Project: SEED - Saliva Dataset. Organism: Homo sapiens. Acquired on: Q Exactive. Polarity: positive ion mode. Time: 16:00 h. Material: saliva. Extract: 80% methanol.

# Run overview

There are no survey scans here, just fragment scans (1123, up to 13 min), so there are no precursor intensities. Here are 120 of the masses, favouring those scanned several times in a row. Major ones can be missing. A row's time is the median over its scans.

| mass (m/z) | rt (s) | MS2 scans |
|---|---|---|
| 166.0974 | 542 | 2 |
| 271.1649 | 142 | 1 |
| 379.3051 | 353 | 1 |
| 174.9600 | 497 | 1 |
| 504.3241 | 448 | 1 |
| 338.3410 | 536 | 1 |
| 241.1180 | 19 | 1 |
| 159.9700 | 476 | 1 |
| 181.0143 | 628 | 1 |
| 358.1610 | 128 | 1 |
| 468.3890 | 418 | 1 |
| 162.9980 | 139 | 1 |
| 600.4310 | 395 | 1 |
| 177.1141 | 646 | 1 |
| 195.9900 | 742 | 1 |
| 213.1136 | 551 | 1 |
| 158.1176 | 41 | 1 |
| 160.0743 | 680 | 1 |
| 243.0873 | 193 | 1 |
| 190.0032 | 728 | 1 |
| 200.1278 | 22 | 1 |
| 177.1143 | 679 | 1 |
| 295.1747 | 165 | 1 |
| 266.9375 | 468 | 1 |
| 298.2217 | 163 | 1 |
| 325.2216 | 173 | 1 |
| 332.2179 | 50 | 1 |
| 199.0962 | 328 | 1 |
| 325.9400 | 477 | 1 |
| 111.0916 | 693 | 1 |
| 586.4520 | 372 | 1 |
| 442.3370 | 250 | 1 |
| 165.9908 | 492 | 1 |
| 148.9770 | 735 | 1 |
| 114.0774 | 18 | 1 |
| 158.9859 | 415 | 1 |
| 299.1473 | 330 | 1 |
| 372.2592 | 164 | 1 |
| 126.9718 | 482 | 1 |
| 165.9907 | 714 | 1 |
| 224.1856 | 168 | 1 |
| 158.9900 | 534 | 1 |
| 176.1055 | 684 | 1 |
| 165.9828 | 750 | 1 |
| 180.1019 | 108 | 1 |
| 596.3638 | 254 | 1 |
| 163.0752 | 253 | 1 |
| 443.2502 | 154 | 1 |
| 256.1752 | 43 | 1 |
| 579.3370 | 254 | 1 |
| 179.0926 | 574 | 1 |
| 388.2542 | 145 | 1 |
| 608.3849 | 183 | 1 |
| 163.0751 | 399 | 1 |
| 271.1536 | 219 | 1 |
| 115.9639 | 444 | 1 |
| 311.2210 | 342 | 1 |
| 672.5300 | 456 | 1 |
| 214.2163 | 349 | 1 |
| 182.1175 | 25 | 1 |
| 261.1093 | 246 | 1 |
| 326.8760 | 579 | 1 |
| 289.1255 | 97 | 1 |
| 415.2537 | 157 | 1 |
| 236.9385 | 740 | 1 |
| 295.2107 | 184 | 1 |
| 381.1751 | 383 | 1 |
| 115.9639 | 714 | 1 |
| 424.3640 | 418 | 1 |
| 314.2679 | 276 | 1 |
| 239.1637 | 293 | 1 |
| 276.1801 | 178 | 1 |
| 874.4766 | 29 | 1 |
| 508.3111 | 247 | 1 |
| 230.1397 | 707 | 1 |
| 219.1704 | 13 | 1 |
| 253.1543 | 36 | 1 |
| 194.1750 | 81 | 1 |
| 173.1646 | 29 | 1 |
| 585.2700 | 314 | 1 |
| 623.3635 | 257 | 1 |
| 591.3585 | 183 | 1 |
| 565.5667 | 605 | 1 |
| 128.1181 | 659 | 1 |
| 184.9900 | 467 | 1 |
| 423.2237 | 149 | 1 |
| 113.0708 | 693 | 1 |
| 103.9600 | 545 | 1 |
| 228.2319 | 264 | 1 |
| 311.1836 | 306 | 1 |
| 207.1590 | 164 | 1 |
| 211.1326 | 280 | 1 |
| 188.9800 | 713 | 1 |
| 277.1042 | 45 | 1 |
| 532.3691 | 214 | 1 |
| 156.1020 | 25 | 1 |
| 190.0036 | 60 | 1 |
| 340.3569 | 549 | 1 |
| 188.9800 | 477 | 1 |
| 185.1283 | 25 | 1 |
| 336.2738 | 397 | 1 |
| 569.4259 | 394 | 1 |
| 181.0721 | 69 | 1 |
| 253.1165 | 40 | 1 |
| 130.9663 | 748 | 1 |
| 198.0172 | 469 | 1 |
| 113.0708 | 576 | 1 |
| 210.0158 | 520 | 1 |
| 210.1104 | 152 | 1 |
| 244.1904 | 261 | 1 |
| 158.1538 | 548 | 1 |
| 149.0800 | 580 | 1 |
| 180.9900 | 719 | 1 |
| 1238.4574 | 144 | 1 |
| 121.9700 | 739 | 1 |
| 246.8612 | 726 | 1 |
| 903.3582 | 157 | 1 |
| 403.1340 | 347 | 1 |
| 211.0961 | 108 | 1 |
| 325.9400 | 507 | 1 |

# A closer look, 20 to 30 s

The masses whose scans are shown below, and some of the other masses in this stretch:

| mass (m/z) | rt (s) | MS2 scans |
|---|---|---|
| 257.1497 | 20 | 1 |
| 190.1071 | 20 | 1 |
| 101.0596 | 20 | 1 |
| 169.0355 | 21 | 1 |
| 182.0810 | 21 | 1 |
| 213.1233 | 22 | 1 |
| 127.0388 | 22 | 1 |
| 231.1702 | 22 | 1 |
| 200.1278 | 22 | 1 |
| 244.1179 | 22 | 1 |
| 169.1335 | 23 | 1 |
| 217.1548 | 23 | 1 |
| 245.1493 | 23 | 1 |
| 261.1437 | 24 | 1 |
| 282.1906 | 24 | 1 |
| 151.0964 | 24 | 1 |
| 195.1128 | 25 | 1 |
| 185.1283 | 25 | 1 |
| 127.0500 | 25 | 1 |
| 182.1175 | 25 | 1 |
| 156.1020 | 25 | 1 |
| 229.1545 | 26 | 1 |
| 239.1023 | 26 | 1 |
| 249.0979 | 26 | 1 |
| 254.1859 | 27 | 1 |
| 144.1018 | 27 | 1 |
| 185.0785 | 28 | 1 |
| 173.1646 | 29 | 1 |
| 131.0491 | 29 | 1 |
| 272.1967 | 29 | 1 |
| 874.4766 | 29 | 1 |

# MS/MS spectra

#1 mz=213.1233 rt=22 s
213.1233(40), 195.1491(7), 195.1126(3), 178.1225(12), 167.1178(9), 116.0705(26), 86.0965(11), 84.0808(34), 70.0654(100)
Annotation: Likely Pro-Pro, O=C(O)C1CCCN1C(=O)C1CCCN1 or a close isomer (C10H16N2O3, [M+H]+). Estimated probability 0.74. Class: Carboxylic acids and derivatives.
Assigned peaks:
m/z 213.1233 C10H17N2O3+ precursor
m/z 167.1178 C9H15N2O+
m/z 116.0705 C5H10NO2+
m/z 86.0965 C5H12N+
m/z 84.0808 C5H10N+
m/z 70.0654 C4H8N+

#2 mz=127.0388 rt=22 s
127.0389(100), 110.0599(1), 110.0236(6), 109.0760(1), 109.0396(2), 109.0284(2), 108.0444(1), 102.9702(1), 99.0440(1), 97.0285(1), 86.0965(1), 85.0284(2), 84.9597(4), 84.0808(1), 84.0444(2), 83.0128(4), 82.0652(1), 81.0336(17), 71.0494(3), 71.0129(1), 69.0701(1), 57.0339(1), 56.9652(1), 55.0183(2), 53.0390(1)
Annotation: Ion formula C6H7O3+; adduct and structure open. Estimated probability 0.99.
Assigned peaks:
m/z 127.0389 C6H7O3+ precursor
m/z 109.0284 C6H5O2+
m/z 99.0440 C5H7O2+
m/z 97.0285 C5H5O2+
m/z 85.0284 C4H5O2+
m/z 83.0128 C4H3O2+
m/z 81.0336 C5H5O+
m/z 71.0494 C4H7O+
m/z 71.0129 C3H3O2+
m/z 57.0339 C3H5O+
m/z 55.0183 C3H3O+
m/z 53.0390 C4H5+

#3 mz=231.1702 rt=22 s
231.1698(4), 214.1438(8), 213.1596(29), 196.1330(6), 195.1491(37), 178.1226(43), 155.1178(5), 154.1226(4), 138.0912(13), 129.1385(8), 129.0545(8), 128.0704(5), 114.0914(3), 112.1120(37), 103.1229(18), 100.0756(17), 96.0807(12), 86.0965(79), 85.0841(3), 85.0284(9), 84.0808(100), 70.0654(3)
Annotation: C11H23N2O3+; most likely C11H22N2O3 as [M+H]+. No structure assigned. Estimated probability 0.91.
Assigned peaks:
m/z 231.1698 C11H23N2O3+ precursor
m/z 214.1438 C11H20NO3+
m/z 213.1596 C11H21N2O2+
m/z 196.1330 C11H18NO2+
m/z 195.1491 C11H19N2O+
m/z 178.1226 C11H16NO+
m/z 155.1178 C8H15N2O+
m/z 154.1226 C9H16NO+
m/z 138.0912 C8H12NO+
m/z 129.1385 C7H17N2+
m/z 129.0545 C6H9O3+
m/z 128.0704 C6H10NO2+
m/z 112.1120 C7H14N+
m/z 103.1229 C5H15N2+
m/z 100.0756 C5H10NO+
m/z 96.0807 C6H10N+
m/z 86.0965 C5H12N+
m/z 85.0284 C4H5O2+
m/z 84.0808 C5H10N+

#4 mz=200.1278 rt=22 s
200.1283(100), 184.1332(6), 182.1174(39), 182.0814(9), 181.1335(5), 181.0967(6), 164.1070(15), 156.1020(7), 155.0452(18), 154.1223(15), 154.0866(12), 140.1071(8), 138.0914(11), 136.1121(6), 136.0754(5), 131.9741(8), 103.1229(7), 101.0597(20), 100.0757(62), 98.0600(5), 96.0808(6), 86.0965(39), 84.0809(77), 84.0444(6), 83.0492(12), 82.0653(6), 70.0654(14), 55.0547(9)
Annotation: Ion formula C10H18NO3+; adduct and structure open. Estimated probability 0.98.
Assigned peaks:
m/z 200.1283 C10H18NO3+ precursor
m/z 182.1174 C10H16NO2+
m/z 164.1070 C10H14NO+
m/z 156.1020 C8H14NO2+
m/z 154.1223 C9H16NO+
m/z 154.0866 C8H12NO2+
m/z 140.1071 C8H14NO+
m/z 138.0914 C8H12NO+
m/z 136.1121 C9H14N+
m/z 136.0754 C8H10NO+
m/z 101.0597 C5H9O2+
m/z 100.0757 C5H10NO+
m/z 98.0600 C5H8NO+
m/z 96.0808 C6H10N+
m/z 86.0965 C5H12N+
m/z 84.0809 C5H10N+
m/z 84.0444 C4H6NO+
m/z 83.0492 C5H7O+
m/z 82.0653 C5H8N+
m/z 70.0654 C4H8N+
m/z 55.0547 C4H7+

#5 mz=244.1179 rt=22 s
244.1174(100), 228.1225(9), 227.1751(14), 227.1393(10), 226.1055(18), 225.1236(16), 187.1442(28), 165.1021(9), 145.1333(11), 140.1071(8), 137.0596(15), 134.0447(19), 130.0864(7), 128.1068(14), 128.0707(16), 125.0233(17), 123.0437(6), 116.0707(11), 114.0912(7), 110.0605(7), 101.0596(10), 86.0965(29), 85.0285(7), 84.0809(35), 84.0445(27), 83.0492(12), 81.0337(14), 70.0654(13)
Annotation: Ion formula probably C11H18NO5+. Estimated probability 0.90.
Assigned peaks:
m/z 244.1174 C11H18NO5+ precursor
m/z 140.1071 C8H14NO+
m/z 137.0596 C8H9O2+
m/z 134.0447 C4H8NO4+
m/z 130.0864 C6H12NO2+
m/z 128.1068 C7H14NO+
m/z 128.0707 C6H10NO2+
m/z 125.0233 C6H5O3+
m/z 123.0437 C7H7O2+
m/z 116.0707 C5H10NO2+
m/z 114.0912 C6H12NO+
m/z 110.0605 C6H8NO+
m/z 101.0596 C5H9O2+
m/z 86.0965 C5H12N+
m/z 85.0285 C4H5O2+
m/z 84.0809 C5H10N+
m/z 84.0445 C4H6NO+
m/z 83.0492 C5H7O+
m/z 81.0337 C5H5O+
m/z 70.0654 C4H8N+

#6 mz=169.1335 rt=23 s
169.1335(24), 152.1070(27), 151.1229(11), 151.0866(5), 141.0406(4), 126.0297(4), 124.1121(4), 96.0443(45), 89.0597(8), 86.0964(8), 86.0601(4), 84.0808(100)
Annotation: Ion formula C9H17N2O+; adduct and structure open. Estimated probability 0.96.
Assigned peaks:
m/z 169.1335 C9H17N2O+ precursor
m/z 152.1070 C9H14NO+
m/z 151.1229 C9H15N2+
m/z 124.1121 C8H14N+
m/z 96.0443 C5H6NO+
m/z 86.0964 C5H12N+
m/z 84.0808 C5H10N+

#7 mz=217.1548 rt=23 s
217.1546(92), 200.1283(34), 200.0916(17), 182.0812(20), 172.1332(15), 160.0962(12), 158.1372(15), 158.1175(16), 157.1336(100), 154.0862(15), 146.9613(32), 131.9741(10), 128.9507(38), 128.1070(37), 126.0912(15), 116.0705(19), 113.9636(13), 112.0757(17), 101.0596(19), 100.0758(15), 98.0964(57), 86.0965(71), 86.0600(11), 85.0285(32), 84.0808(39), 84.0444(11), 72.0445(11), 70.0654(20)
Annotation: C10H21N2O3+; most likely C10H20N2O3 as [M+H]+. No structure assigned. Estimated probability 0.84.
Assigned peaks:
m/z 217.1546 C10H21N2O3+ precursor
m/z 200.1283 C10H18NO3+
m/z 172.1332 C9H18NO2+
m/z 160.0962 C7H14NO3+
m/z 158.1175 C8H16NO2+
m/z 157.1336 C8H17N2O+
m/z 154.0862 C8H12NO2+
m/z 128.1070 C7H14NO+
m/z 126.0912 C7H12NO+
m/z 116.0705 C5H10NO2+
m/z 112.0757 C6H10NO+
m/z 101.0596 C5H9O2+
m/z 100.0758 C5H10NO+
m/z 98.0964 C6H12N+
m/z 86.0965 C5H12N+
m/z 86.0600 C4H8NO+
m/z 85.0285 C4H5O2+
m/z 84.0808 C5H10N+
m/z 84.0444 C4H6NO+
m/z 72.0445 C3H6NO+
m/z 70.0654 C4H8N+
Candidates for C10H20N2O3 [M+H]+, with the chance of each:
CC(=O)NCCCCCNC(=O)C(C)O (in silico) 13%
other 87%

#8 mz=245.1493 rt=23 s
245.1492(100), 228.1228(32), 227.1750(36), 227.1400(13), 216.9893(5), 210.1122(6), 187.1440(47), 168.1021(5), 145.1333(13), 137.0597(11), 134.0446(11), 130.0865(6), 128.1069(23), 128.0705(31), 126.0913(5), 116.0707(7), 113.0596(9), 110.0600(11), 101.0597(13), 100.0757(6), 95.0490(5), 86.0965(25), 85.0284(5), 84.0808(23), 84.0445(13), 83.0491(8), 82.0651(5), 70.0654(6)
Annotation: Ion formula C11H21N2O4+; adduct and structure open. Estimated probability 0.99.
Assigned peaks:
m/z 245.1492 C11H21N2O4+ precursor
m/z 228.1228 C11H18NO4+
m/z 210.1122 C11H16NO3+
m/z 187.1440 C9H19N2O2+
m/z 168.1021 C9H14NO2+
m/z 145.1333 C7H17N2O+
m/z 137.0597 C8H9O2+
m/z 134.0446 C4H8NO4+
m/z 130.0865 C6H12NO2+
m/z 128.1069 C7H14NO+
m/z 128.0705 C6H10NO2+
m/z 126.0913 C7H12NO+
m/z 116.0707 C5H10NO2+
m/z 113.0596 C6H9O2+
m/z 110.0600 C6H8NO+
m/z 101.0597 C5H9O2+
m/z 100.0757 C5H10NO+
m/z 95.0490 C6H7O+
m/z 86.0965 C5H12N+
m/z 85.0284 C4H5O2+
m/z 84.0808 C5H10N+
m/z 84.0445 C4H6NO+
m/z 83.0491 C5H7O+
m/z 82.0651 C5H8N+
m/z 70.0654 C4H8N+

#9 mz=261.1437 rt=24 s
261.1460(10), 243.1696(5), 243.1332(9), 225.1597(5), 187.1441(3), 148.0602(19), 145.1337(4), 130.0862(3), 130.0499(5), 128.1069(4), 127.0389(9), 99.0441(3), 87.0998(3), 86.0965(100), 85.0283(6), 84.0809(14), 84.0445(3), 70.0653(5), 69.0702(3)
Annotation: C11H20N2O5, [M+H]+: Leu-Glu or an isomer (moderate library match). C(=O)(O)C(CCC(=O)O)NC(=O)C(N)CC(C)C. (Organic acids and derivatives / Carboxylic acids and derivatives).
Assigned peaks:
m/z 261.1460 C11H21N2O5+ precursor
m/z 243.1332 C11H19N2O4+
m/z 148.0602 C5H10NO4+
m/z 130.0862 C6H12NO2+
m/z 130.0499 C5H8NO3+
m/z 86.0965 C5H12N+
m/z 85.0283 C4H5O2+
m/z 84.0809 C5H10N+
m/z 84.0445 C4H6NO+
m/z 70.0653 C4H8N+
m/z 69.0702 C5H9+

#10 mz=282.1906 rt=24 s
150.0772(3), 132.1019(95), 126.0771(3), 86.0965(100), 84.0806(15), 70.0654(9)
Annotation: C12H28NO6+; most likely C12H27NO6 as [M+H]+. No structure assigned. A better scan would help confirm this. Estimated probability 0.78.
Assigned peaks:
m/z 132.1019 C6H14NO2+
m/z 86.0965 C5H12N+
m/z 84.0806 C5H10N+
m/z 70.0654 C4H8N+
Candidates for C12H27NO6 [M+H]+, with the chance of each:
OCCOCCOCCOCCN(CCO)CCO 13%
OCCOCCNCCOCCOCCOCCO 5%
other 82%

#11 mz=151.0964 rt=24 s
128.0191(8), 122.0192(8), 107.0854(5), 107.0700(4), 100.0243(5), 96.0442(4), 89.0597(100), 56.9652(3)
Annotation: C6H15O4+; most likely C6H14O4 as [M+H]+. No structure assigned. A better scan would help confirm this. Estimated probability 0.92.
Assigned peaks:
m/z 89.0597 C4H9O2+
Candidates for C6H14O4 [M+H]+, with the chance of each:
Triethylene glycol, OCCOCCOCCO 41%
other 59%

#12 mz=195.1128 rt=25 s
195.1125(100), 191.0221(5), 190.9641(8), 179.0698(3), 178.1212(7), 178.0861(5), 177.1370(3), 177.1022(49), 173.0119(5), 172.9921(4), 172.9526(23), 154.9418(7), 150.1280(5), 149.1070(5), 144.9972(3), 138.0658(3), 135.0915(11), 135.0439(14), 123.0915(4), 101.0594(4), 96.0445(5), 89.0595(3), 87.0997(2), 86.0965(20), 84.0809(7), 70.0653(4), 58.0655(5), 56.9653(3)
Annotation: C10H15N2O2+; most likely C10H14N2O2 as [M+H]+. No structure assigned. Estimated probability 0.73.
Assigned peaks:
m/z 195.1125 C10H15N2O2+ precursor
m/z 178.0861 C10H12NO2+
m/z 177.1022 C10H13N2O+
m/z 149.1070 C9H13N2+
m/z 135.0915 C8H11N2+
m/z 135.0439 C8H7O2+
m/z 123.0915 C7H11N2+
m/z 101.0594 C5H9O2+
m/z 96.0445 C5H6NO+
m/z 86.0965 C5H12N+
m/z 84.0809 C5H10N+
m/z 70.0653 C4H8N+
m/z 58.0655 C3H8N+
Candidates, with the chance of each:
MDAI, NC1Cc2cc3c(cc2C1)OCO3 as [M+NH4]+ 8%
Laccarin, CC(O)=C1C(O)=NC2C1=NCCC2C as [M+H]+ 4%
other 88%

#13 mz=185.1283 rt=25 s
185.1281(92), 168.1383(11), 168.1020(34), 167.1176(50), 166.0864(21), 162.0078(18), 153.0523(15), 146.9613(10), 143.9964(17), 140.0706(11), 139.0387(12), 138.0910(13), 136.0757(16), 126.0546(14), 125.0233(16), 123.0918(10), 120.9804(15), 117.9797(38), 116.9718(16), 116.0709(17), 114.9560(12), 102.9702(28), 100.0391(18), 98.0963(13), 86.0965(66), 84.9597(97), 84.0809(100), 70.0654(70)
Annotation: C9H17N2O2+; most likely C9H16N2O2 as [M+H]+. No structure assigned. Estimated probability 0.75.
Assigned peaks:
m/z 185.1281 C9H17N2O2+ precursor
m/z 168.1020 C9H14NO2+
m/z 167.1176 C9H15N2O+
m/z 140.0706 C7H10NO2+
m/z 138.0910 C8H12NO+
m/z 136.0757 C8H10NO+
m/z 126.0546 C6H8NO2+
m/z 123.0918 C7H11N2+
m/z 116.0709 C5H10NO2+
m/z 100.0391 C4H6NO2+
m/z 98.0963 C6H12N+
m/z 86.0965 C5H12N+
m/z 84.0809 C5H10N+
m/z 70.0654 C4H8N+

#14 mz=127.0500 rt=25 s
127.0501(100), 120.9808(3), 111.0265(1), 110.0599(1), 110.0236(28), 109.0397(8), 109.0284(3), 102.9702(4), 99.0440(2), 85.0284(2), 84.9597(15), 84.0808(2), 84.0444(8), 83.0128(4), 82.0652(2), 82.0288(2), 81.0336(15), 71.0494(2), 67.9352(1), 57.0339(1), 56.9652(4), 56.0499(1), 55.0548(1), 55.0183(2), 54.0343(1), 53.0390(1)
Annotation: Tentatively Thymine, Cc1cnc(O)nc1O (C5H6N2O2, [M+H]+). Estimated probability 0.65.
Assigned peaks:
m/z 127.0501 C5H7N2O2+ precursor
m/z 110.0236 C5H4NO2+
m/z 109.0397 C5H5N2O+
m/z 85.0284 C4H5O2+
m/z 84.0444 C4H6NO+
m/z 83.0128 C4H3O2+
m/z 82.0288 C4H4NO+
m/z 71.0494 C4H7O+
m/z 56.0499 C3H6N+
m/z 55.0183 C3H3O+
Candidates for C5H6N2O2 [M+H]+, with the chance of each:
Thymine, Cc1cnc(O)nc1O 65%
other 35%

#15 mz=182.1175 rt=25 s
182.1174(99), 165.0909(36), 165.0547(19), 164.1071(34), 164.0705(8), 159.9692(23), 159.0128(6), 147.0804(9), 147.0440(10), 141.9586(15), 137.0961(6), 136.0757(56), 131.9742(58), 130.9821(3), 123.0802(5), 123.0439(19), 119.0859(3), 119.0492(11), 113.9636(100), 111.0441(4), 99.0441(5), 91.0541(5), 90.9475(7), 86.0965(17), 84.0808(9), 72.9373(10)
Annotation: C10H16NO2+; most likely C10H15NO2 as [M+H]+. No structure assigned.

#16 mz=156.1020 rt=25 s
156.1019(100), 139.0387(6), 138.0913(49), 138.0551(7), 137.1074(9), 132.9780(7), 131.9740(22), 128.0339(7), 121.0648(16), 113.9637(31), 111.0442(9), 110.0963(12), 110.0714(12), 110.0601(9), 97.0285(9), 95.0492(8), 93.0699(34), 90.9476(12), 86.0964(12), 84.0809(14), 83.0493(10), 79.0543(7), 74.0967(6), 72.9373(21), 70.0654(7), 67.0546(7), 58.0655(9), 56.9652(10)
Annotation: Ion formula C8H14NO2+; adduct and structure open. Estimated probability 1.00.
Assigned peaks:
m/z 156.1019 C8H14NO2+ precursor
m/z 138.0913 C8H12NO+
m/z 121.0648 C8H9O+
m/z 111.0442 C6H7O2+
m/z 110.0963 C7H12N+
m/z 110.0601 C6H8NO+
m/z 97.0285 C5H5O2+
m/z 95.0492 C6H7O+
m/z 93.0699 C7H9+
m/z 86.0964 C5H12N+
m/z 84.0809 C5H10N+
m/z 83.0493 C5H7O+
m/z 79.0543 C6H7+
m/z 74.0967 C4H12N+
m/z 70.0654 C4H8N+
m/z 67.0546 C5H7+
m/z 58.0655 C3H8N+

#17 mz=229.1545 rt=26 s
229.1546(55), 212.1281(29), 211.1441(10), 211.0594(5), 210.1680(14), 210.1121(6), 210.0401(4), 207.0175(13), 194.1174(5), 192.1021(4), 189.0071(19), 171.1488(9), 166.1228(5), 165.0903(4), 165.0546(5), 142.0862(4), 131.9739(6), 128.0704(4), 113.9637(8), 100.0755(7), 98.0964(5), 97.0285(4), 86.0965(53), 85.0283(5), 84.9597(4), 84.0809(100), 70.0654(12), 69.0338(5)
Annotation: Ion formula C11H21N2O3+; adduct and structure open. Estimated probability 0.99.
Assigned peaks:
m/z 229.1546 C11H21N2O3+ precursor
m/z 212.1281 C11H18NO3+
m/z 211.1441 C11H19N2O2+
m/z 194.1174 C11H16NO2+
m/z 171.1488 C9H19N2O+
m/z 166.1228 C10H16NO+
m/z 165.0903 C10H13O2+
m/z 128.0704 C6H10NO2+
m/z 100.0755 C5H10NO+
m/z 98.0964 C6H12N+
m/z 97.0285 C5H5O2+
m/z 86.0965 C5H12N+
m/z 85.0283 C4H5O2+
m/z 84.0809 C5H10N+
m/z 70.0654 C4H8N+
m/z 69.0338 C4H5O+

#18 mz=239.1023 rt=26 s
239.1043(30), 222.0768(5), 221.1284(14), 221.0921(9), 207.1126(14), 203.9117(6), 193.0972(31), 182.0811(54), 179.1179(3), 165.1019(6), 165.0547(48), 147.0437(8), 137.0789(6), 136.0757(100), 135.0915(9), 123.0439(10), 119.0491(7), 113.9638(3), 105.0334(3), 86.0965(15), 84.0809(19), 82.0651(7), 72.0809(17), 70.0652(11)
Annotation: C11H14N2O4, [M+H]+: Gly-Tyr or an isomer (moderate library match). C(Cc1ccc(O)cc1)(NC(=O)CN)C(=O)O. Class: Organic acids and derivatives / Carboxylic acids and derivatives.
Assigned peaks:
m/z 239.1043 C11H15N2O4+ precursor
m/z 222.0768 C11H12NO4+
m/z 221.0921 C11H13N2O3+
m/z 193.0972 C10H13N2O2+
m/z 182.0811 C9H12NO3+
m/z 165.0547 C9H9O3+
m/z 147.0437 C9H7O2+
m/z 136.0757 C8H10NO+
m/z 123.0439 C7H7O2+
m/z 119.0491 C8H7O+
m/z 86.0965 C5H12N+
m/z 84.0809 C5H10N+
m/z 72.0809 C4H10N+
m/z 70.0652 C4H8N+

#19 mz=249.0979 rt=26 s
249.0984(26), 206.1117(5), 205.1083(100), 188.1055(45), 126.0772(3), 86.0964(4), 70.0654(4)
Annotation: Formula C11H12N4O3 ([M+H]+), rings plus double bonds: 8. No structure assigned.
Assigned peaks:
m/z 249.0984 C11H13N4O3+ precursor
m/z 205.1083 C10H13N4O+
m/z 188.1055 C10H12N4+•
m/z 70.0654 C4H8N+

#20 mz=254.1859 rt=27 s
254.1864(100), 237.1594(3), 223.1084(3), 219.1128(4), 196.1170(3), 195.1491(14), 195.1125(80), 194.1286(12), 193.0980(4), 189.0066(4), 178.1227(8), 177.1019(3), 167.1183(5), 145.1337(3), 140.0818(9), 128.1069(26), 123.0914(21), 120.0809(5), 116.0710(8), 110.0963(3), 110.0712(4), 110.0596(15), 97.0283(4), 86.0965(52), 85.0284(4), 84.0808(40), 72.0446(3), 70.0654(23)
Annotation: Ion formula probably C13H24N3O2+. Estimated probability 0.69.
Assigned peaks:
m/z 254.1864 C13H24N3O2+ precursor
m/z 237.1594 C13H21N2O2+
m/z 195.1491 C11H19N2O+
m/z 195.1125 C10H15N2O2+
m/z 194.1286 C10H16N3O+
m/z 178.1227 C11H16NO+
m/z 167.1183 C9H15N2O+
m/z 140.0818 C6H10N3O+
m/z 128.1069 C7H14NO+
m/z 123.0914 C7H11N2+
m/z 120.0809 C8H10N+
m/z 116.0710 C5H10NO2+
m/z 110.0712 C5H8N3+
m/z 110.0596 C6H8NO+
m/z 97.0283 C5H5O2+
m/z 86.0965 C5H12N+
m/z 85.0284 C4H5O2+
m/z 84.0808 C5H10N+
m/z 72.0446 C3H6NO+
m/z 70.0654 C4H8N+

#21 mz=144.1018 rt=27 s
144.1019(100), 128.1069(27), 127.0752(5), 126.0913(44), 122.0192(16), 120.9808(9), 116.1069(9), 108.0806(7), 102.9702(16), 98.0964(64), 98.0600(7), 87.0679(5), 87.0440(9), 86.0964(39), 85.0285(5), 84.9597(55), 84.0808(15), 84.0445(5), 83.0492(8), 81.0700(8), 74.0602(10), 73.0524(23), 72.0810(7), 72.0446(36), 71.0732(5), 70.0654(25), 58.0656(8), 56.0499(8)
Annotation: Ion formula probably C7H14NO2+. Estimated probability 0.81.
Assigned peaks:
m/z 144.1019 C7H14NO2+ precursor
m/z 127.0752 C7H11O2+
m/z 126.0913 C7H12NO+
m/z 116.1069 C6H14NO+
m/z 108.0806 C7H10N+
m/z 98.0964 C6H12N+
m/z 98.0600 C5H8NO+
m/z 87.0440 C4H7O2+
m/z 86.0964 C5H12N+
m/z 85.0285 C4H5O2+
m/z 84.0808 C5H10N+
m/z 84.0445 C4H6NO+
m/z 83.0492 C5H7O+
m/z 81.0700 C6H9+
m/z 74.0602 C3H8NO+
m/z 72.0810 C4H10N+
m/z 72.0446 C3H6NO+
m/z 70.0654 C4H8N+
m/z 58.0656 C3H8N+
m/z 56.0499 C3H6N+

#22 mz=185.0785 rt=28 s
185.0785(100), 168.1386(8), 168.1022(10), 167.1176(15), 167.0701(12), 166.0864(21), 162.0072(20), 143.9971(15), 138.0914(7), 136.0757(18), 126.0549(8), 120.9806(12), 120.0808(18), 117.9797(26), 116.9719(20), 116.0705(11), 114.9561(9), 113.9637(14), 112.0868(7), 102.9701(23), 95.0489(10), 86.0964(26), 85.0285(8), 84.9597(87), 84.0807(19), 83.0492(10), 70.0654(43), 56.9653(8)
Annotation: Low-mass fragments fit 126.0549 C6H8NO2+, 120.0808 C8H10N+, 116.0705 C5H10NO2+, 112.0868 C5H10N3+. No confident formula. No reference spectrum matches.

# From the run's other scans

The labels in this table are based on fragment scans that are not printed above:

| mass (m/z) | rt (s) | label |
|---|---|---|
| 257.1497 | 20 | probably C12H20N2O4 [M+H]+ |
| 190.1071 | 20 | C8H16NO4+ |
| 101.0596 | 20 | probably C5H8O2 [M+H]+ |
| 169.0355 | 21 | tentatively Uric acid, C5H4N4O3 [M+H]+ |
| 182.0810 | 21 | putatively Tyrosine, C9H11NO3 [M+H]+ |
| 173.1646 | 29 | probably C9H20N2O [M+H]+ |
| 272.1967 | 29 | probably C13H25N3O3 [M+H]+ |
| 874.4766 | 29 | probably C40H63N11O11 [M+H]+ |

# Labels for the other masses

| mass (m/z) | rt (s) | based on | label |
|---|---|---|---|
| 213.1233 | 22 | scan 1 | likely Pro-Pro or an isomer, C10H16N2O3 [M+H]+ |
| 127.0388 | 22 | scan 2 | C6H7O3+ |
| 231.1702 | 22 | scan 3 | probably C11H22N2O3 [M+H]+ |
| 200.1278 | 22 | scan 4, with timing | probably [M+H-NH3]+ of the molecule that gives 217.1548 (C10H20N2O3) |
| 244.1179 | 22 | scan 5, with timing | probably [M+H-NH3]+ of the molecule that gives 261.1437 (tentatively Leu-Glu or an isomer) |
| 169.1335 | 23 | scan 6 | C9H17N2O+ |
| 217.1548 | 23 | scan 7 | probably C10H20N2O3 [M+H]+ |
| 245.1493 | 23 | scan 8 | C11H21N2O4+ |
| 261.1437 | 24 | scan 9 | tentatively Leu-Glu or an isomer, C11H20N2O5 [M+H]+ |
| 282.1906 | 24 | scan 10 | probably C12H27NO6 [M+H]+ |
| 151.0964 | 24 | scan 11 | probably C6H14O4 [M+H]+ |
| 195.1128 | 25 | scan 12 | probably C10H14N2O2 [M+H]+ |
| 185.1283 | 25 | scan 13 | probably C9H16N2O2 [M+H]+ |
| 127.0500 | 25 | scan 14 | tentatively Thymine, C5H6N2O2 [M+H]+ |
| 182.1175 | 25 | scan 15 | probably C10H15NO2 [M+H]+ |
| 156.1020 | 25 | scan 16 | C8H14NO2+ |
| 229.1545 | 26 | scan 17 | C11H21N2O3+ |
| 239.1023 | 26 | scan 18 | tentatively Gly-Tyr or an isomer, C11H14N2O4 [M+H]+ |
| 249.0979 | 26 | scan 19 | probably C11H12N4O3 [M+H]+ |
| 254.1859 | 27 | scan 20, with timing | probably [M+H-H2O]+ of the molecule that gives 272.1967 (C13H25N3O3) |
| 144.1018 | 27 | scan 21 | tentatively C7H14NO2+ |
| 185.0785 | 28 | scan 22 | unknown |
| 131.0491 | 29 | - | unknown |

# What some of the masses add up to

- At 23 s, 2 masses probably come from one molecule, C10H20N2O3: 217.1548 [M+H]+ and 200.1278 [M+H-NH3]+.
- At 24 s, 2 masses probably come from one molecule, tentatively Leu-Glu or an isomer (C11H20N2O5): 261.1437 [M+H]+ and 244.1179 [M+H-NH3]+.
- At 29 s, 2 masses probably come from one molecule, C13H25N3O3: 272.1967 [M+H]+ and 254.1859 [M+H-H2O]+.